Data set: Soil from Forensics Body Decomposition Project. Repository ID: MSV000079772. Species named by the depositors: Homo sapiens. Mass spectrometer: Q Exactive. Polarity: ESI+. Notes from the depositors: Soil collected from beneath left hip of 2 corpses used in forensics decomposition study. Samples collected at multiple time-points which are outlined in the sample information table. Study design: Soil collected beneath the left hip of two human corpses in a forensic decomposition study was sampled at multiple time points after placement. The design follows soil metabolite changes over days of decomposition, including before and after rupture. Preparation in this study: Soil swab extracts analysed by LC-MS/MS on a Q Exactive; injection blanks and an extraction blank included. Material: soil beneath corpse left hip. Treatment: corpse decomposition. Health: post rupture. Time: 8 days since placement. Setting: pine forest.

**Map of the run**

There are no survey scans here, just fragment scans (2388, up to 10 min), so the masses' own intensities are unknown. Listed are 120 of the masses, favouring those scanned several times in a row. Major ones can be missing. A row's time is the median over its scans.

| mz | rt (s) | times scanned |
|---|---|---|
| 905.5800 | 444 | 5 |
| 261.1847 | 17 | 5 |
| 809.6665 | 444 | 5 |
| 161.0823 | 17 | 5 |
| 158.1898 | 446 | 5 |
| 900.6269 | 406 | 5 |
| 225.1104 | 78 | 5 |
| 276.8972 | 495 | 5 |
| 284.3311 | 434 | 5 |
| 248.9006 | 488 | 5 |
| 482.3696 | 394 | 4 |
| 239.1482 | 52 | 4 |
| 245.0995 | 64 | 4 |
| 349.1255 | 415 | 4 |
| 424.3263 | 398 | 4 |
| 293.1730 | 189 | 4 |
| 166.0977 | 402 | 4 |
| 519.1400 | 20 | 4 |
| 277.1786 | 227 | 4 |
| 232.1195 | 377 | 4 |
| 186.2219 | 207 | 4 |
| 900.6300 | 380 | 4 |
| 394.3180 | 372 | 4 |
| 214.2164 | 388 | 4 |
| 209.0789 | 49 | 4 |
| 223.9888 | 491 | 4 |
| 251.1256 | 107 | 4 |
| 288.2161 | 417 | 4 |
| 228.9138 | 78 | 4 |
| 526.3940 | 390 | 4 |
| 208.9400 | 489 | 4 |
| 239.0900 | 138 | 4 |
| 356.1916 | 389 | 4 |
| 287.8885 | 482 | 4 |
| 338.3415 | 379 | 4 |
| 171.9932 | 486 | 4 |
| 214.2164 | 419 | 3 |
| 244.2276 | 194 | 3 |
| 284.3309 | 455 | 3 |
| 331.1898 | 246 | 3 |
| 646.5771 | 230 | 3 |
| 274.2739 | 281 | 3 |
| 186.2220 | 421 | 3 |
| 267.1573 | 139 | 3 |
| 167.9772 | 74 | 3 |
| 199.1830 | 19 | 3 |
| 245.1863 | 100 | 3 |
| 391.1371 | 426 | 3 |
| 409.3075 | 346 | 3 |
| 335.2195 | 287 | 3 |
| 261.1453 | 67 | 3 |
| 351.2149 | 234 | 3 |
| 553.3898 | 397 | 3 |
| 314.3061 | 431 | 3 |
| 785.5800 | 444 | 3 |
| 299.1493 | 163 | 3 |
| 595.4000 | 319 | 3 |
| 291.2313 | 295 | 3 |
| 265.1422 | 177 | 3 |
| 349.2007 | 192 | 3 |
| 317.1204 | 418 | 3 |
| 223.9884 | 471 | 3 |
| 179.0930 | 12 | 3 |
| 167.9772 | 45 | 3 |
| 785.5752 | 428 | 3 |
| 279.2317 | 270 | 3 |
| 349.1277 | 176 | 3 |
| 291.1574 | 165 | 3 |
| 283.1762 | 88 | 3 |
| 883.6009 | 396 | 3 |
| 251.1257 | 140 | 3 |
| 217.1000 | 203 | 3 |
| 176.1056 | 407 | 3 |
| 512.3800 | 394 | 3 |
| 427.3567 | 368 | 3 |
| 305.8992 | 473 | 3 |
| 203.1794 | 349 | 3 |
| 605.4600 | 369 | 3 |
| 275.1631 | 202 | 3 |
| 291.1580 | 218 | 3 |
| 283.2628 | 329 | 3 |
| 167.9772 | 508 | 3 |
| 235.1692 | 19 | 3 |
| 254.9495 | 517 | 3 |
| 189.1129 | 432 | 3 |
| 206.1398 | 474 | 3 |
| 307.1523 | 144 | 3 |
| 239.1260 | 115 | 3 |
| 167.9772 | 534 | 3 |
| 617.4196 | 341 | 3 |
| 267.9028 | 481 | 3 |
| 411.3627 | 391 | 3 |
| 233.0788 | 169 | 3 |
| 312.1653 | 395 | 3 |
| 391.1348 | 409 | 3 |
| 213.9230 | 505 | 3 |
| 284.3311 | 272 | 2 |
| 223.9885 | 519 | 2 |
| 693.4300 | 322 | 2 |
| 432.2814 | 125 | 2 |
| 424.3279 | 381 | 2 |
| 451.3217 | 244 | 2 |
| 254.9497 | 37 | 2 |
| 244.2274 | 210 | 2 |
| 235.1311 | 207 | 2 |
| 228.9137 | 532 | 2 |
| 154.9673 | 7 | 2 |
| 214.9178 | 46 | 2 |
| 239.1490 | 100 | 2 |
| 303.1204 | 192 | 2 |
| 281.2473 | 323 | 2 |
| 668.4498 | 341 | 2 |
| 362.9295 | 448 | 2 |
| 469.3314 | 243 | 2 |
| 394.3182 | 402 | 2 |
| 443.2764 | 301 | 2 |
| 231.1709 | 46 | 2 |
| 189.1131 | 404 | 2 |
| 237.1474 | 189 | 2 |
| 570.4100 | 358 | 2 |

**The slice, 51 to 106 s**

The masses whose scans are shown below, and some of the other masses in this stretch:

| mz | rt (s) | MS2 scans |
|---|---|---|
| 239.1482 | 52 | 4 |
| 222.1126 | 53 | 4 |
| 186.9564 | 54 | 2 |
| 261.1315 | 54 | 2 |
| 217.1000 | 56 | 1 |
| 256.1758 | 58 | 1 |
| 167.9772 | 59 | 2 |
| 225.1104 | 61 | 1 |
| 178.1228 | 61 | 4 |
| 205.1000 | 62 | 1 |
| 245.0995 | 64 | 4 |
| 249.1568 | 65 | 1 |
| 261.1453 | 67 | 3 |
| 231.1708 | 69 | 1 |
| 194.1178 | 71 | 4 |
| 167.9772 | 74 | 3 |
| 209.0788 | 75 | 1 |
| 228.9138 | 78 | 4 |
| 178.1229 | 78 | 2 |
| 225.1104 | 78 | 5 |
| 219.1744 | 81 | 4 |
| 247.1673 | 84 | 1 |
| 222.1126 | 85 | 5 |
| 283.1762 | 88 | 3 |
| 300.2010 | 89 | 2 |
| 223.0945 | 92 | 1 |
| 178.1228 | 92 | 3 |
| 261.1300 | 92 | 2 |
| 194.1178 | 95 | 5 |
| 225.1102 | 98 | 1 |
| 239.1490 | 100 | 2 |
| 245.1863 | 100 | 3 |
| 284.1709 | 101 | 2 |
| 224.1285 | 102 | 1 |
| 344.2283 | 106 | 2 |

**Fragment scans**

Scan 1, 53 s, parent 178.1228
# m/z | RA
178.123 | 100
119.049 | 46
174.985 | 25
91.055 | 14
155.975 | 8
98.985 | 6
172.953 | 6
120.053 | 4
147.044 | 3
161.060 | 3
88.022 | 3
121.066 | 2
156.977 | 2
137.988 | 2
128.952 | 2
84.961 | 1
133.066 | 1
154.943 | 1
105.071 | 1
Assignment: The ion is C11H16NO+.
Assigned peaks: 91.055: C7H7+ (loss of C4H9NO) | 119.049: C8H7O+ (loss of C3H9N) | 178.123: C11H16NO+ precursor

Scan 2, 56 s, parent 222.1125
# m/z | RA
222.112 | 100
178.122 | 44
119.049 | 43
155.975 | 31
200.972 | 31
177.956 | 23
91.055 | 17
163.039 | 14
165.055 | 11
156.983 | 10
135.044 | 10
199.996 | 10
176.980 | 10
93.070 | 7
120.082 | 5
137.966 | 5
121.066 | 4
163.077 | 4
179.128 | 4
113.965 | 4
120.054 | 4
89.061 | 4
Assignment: The ion is C12H16NO3+.
Assigned peaks: 91.055: C7H7+ (loss of C5H9NO3) | 93.070: C7H9+ (loss of C5H7NO3) | 119.049: C8H7O+ (loss of C4H9NO2) | 135.044: C8H7O2+ (loss of C4H9NO) | 163.039: C9H7O3+ (loss of C3H9N) | 165.055: C9H9O3+ (loss of C3H7N) | 178.122: C11H16NO+ (loss of CO2) | 222.112: C12H16NO3+ precursor

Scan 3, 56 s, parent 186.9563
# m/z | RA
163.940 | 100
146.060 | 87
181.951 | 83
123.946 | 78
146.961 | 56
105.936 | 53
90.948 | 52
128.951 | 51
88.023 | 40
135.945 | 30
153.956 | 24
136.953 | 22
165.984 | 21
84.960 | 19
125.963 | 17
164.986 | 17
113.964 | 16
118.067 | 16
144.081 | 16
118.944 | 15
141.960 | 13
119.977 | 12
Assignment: Likely inorganic or metal-containing ion.

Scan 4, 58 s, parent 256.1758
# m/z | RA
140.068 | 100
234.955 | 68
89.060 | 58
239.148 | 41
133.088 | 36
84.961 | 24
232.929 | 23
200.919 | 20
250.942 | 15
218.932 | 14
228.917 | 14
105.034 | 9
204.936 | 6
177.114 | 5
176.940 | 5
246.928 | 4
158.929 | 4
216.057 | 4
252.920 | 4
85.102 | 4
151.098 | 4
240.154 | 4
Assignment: Ion formula probably C10H26NO6+. This ion alone may not settle the call. Much of the strong signal is not assigned to this ion.

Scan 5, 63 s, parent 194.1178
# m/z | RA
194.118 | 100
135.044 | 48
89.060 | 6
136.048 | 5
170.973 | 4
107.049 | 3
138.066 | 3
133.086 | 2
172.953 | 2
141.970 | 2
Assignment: The ion is C11H16NO2+.
Assigned peaks: 107.049: C7H7O+ (loss of C4H9NO) | 135.044: C8H7O2+ (loss of C3H9N) | 194.118: C11H16NO2+ precursor

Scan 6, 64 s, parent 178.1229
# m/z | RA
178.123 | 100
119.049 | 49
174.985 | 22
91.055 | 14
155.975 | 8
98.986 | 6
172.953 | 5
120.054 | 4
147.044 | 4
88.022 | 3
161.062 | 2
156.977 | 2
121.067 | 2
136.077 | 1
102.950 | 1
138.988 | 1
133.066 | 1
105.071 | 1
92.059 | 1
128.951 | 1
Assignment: The ion is C11H16NO+.
Assigned peaks: 91.055: C7H7+ (loss of C4H9NO) | 119.049: C8H7O+ (loss of C3H9N) | 178.123: C11H16NO+ precursor

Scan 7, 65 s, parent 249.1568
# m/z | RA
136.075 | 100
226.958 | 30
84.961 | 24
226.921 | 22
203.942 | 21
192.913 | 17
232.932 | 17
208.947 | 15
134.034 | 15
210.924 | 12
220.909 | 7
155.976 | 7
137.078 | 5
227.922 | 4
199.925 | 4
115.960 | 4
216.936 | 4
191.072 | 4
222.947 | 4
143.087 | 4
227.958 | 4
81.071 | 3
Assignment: The ion is C12H22N2NaO2+. Much of the strong signal is not assigned to this ion.

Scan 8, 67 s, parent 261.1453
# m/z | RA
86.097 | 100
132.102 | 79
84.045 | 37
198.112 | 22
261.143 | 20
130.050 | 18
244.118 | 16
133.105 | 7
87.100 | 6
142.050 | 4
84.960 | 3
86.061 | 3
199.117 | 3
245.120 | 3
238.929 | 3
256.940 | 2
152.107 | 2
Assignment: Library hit: gamma-Glutamylleucine; C11H20N2O5; [M+H]+; C(CC(N)C(=O)O)C(=O)NC(CC(C)C)C(=O)O. Stereochemistry is not determined. Belongs to Organic acids and derivatives > Carboxylic acids and derivatives.
Assigned peaks: 84.045: C4H6NO+ (loss of C7H15NO4) | 86.061: C4H8NO+ (loss of C7H13NO4) | 86.097: C5H12N+ (loss of C6H9NO5) | 130.050: C5H8NO3+ (loss of C6H13NO2) | 132.102: C6H14NO2+ (loss of C5H7NO3) | 142.050: C6H8NO3+ (loss of C5H13NO2) | 152.107: C9H14NO+ (loss of C2H7NO4) | 198.112: C10H16NO3+ (loss of CH5NO2) | 244.118: C11H18NO5+ (loss of NH3) | 261.143: C11H21N2O5+ precursor

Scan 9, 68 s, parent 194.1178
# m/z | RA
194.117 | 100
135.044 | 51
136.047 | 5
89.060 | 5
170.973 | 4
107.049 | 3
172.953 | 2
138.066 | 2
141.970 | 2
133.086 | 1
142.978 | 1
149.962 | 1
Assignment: The ion is C11H16NO2+.
Assigned peaks: 107.049: C7H7O+ (loss of C4H9NO) | 135.044: C8H7O2+ (loss of C3H9N) | 194.117: C11H16NO2+ precursor

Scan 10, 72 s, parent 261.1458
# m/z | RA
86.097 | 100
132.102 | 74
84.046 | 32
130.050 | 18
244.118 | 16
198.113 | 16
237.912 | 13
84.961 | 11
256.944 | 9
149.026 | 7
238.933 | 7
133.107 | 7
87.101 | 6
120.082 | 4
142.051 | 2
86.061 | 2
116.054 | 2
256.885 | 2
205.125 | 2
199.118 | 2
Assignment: gamma-Glutamylleucine, C11H20N2O5, [M+H]+, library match (level 2). SMILES CC(C)CC(NC(=O)CCC(N)C(=O)O)C(=O)O Isomers are not excluded.
Assigned peaks: 86.061: C4H8NO+ (loss of C7H13NO4) | 86.097: C5H12N+ (loss of C6H9NO5) | 130.050: C5H8NO3+ (loss of C6H13NO2) | 132.102: C6H14NO2+ (loss of C5H7NO3) | 198.113: C10H16NO3+ (loss of CH5NO2) | 244.118: C11H18NO5+ (loss of NH3)

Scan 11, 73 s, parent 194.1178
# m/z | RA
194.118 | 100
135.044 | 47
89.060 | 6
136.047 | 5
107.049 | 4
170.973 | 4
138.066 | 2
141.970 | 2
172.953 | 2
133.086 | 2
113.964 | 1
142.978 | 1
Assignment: The ion is C11H16NO2+.
Assigned peaks: 107.049: C7H7O+ (loss of C4H9NO) | 135.044: C8H7O2+ (loss of C3H9N) | 194.118: C11H16NO2+ precursor

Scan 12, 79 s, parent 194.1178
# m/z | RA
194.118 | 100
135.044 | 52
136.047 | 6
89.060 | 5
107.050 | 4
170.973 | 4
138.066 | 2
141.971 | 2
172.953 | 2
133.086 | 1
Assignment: The ion is C11H16NO2+.
Assigned peaks: 107.050: C7H7O+ (loss of C4H9NO) | 135.044: C8H7O2+ (loss of C3H9N) | 194.118: C11H16NO2+ precursor

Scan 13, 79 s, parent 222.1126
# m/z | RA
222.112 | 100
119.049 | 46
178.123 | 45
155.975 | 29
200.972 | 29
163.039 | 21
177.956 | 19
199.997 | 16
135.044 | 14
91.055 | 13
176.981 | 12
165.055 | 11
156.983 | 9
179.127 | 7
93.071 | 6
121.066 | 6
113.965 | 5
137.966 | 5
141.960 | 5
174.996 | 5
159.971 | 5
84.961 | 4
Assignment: The ion is C12H16NO3+.
Assigned peaks: 91.055: C7H7+ (loss of C5H9NO3) | 119.049: C8H7O+ (loss of C4H9NO2) | 135.044: C8H7O2+ (loss of C4H9NO) | 163.039: C9H7O3+ (loss of C3H9N) | 165.055: C9H9O3+ (loss of C3H7N) | 178.123: C11H16NO+ (loss of CO2) | 222.112: C12H16NO3+ precursor

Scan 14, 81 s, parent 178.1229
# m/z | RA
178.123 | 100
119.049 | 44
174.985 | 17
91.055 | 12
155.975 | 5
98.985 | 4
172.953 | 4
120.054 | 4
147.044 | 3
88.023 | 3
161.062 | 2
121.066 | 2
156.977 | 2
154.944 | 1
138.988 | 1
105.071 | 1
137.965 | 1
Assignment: The ion is C11H16NO+.
Assigned peaks: 91.055: C7H7+ (loss of C4H9NO) | 119.049: C8H7O+ (loss of C3H9N) | 178.123: C11H16NO+ precursor

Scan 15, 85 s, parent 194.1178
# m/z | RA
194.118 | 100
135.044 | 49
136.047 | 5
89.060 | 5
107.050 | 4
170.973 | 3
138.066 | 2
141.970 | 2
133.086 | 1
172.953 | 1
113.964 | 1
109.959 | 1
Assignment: The ion is C11H16NO2+.
Assigned peaks: 107.050: C7H7O+ (loss of C4H9NO) | 135.044: C8H7O2+ (loss of C3H9N) | 194.118: C11H16NO2+ precursor

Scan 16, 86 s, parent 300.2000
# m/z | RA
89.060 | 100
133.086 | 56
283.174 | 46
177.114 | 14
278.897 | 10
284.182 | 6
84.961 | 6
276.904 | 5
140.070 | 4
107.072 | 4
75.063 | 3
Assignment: C12H26O7, seen as [M+NH4]+; assigned to Hexaethylene glycol, OCCOCCOCCOCCOCCOCCO. Class: Organooxygen compounds.
Assigned peaks: 89.060: C4H9O2+ (piece *CCOCCO) | 133.086: C6H13O3+ (piece *CCOCCOCCO) | 283.174: C12H27O7+ (loss of NH3)
Structure candidates for C12H26O7 [M+NH4]+, most likely first: 93% Hexaethylene glycol, OCCOCCOCCOCCOCCOCCO | 7% something else

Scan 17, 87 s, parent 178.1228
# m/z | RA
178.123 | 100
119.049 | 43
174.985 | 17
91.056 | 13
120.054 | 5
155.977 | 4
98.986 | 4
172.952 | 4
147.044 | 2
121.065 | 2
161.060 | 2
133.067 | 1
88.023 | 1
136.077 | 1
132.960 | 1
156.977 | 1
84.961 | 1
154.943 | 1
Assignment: The ion is C11H16NO+.
Assigned peaks: 119.049: C8H7O+ (loss of C3H9N) | 121.065: C8H9O+ (loss of C3H7N) | 178.123: C11H16NO+ precursor

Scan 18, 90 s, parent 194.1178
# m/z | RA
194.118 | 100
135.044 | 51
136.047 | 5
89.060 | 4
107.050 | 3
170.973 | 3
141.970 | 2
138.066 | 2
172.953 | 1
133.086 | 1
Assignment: The ion is C11H16NO2+.
Assigned peaks: 107.050: C7H7O+ (loss of C4H9NO) | 135.044: C8H7O2+ (loss of C3H9N) | 194.118: C11H16NO2+ precursor

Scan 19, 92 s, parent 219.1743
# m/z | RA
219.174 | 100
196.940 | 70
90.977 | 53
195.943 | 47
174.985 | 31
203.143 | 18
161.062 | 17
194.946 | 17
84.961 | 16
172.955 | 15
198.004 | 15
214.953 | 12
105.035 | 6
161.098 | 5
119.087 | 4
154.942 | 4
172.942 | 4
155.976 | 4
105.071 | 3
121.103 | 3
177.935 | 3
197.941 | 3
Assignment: Ion formula probably C15H23O+. The call may need more than this one scan. Much of the strong signal is not assigned to this ion.

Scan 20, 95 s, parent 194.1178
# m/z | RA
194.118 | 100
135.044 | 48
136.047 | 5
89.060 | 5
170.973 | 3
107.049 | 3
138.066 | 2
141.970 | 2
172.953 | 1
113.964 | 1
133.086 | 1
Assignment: The ion is C11H16NO2+.
Assigned peaks: 107.049: C7H7O+ (loss of C4H9NO) | 135.044: C8H7O2+ (loss of C3H9N) | 194.118: C11H16NO2+ precursor

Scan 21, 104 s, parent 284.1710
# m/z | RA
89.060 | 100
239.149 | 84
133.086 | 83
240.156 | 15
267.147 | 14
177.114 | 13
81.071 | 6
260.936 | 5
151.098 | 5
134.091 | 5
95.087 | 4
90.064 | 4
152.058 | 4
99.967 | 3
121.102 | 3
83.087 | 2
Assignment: C11H26NO7+; most likely C11H22O7 as [M+NH4]+. No structure assigned.
Assigned peaks: 81.071: C6H9+ | 89.060: C4H9O2+ (loss of C7H17NO5) | 95.087: C7H11+ | 133.086: C6H13O3+ (loss of C5H13NO4) | 239.149: C10H23O6+ (loss of CH3NO)
Structure candidates for C11H22O7 [M+NH4]+, most likely first: 21% O=COCCOCCOCCOCCOCCO (in silico) | 79% something else

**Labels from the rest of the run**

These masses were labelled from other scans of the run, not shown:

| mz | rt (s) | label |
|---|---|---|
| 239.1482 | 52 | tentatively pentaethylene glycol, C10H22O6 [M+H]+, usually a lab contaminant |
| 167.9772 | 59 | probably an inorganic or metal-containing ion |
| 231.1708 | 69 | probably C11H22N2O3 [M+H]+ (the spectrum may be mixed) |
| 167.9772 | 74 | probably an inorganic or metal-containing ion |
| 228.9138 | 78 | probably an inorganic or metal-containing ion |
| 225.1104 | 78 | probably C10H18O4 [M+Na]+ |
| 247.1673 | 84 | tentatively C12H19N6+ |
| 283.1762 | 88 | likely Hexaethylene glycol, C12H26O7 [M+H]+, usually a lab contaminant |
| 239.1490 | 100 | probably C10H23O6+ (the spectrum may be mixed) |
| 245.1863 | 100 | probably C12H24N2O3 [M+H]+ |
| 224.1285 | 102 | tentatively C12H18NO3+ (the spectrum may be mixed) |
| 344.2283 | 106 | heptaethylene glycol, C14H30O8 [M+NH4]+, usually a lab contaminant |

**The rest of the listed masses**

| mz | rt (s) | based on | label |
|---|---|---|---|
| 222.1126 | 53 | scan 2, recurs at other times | C12H16NO3+ (perhaps background, or a peak's tail) |
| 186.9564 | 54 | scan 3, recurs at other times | probably an inorganic or metal-containing ion (perhaps background, or a peak's tail) |
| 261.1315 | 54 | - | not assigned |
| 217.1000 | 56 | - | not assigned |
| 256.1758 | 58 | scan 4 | tentatively C10H26NO6+ (the spectrum may be mixed) |
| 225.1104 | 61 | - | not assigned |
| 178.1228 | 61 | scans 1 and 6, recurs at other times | C11H16NO+ (perhaps background, or a peak's tail) |
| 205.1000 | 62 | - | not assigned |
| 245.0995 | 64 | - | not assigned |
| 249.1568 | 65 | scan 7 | probably C12H22N2NaO2+ (the spectrum may be mixed) |
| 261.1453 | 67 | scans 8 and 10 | putatively gamma-Glutamylleucine or an isomer, C11H20N2O5 [M+H]+ |
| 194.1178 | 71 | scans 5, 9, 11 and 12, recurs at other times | C11H16NO2+ (perhaps background, or a peak's tail) |
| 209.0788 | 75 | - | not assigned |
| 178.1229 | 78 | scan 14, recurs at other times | C11H16NO+ (perhaps background, or a peak's tail) |
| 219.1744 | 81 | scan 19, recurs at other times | tentatively C15H23O+ (the spectrum may be mixed) (perhaps background, or a peak's tail) |
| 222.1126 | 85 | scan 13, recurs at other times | C12H16NO3+ (perhaps background, or a peak's tail) |
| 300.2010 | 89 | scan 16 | Hexaethylene glycol, C12H26O7 [M+NH4]+, usually a lab contaminant |
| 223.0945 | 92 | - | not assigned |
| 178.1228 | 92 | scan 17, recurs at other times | C11H16NO+ (perhaps background, or a peak's tail) |
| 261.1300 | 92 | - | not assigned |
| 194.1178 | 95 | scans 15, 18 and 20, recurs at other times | C11H16NO2+ (perhaps background, or a peak's tail) |
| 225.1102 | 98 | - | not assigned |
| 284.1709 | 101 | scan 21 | probably C11H22O7 [M+NH4]+ |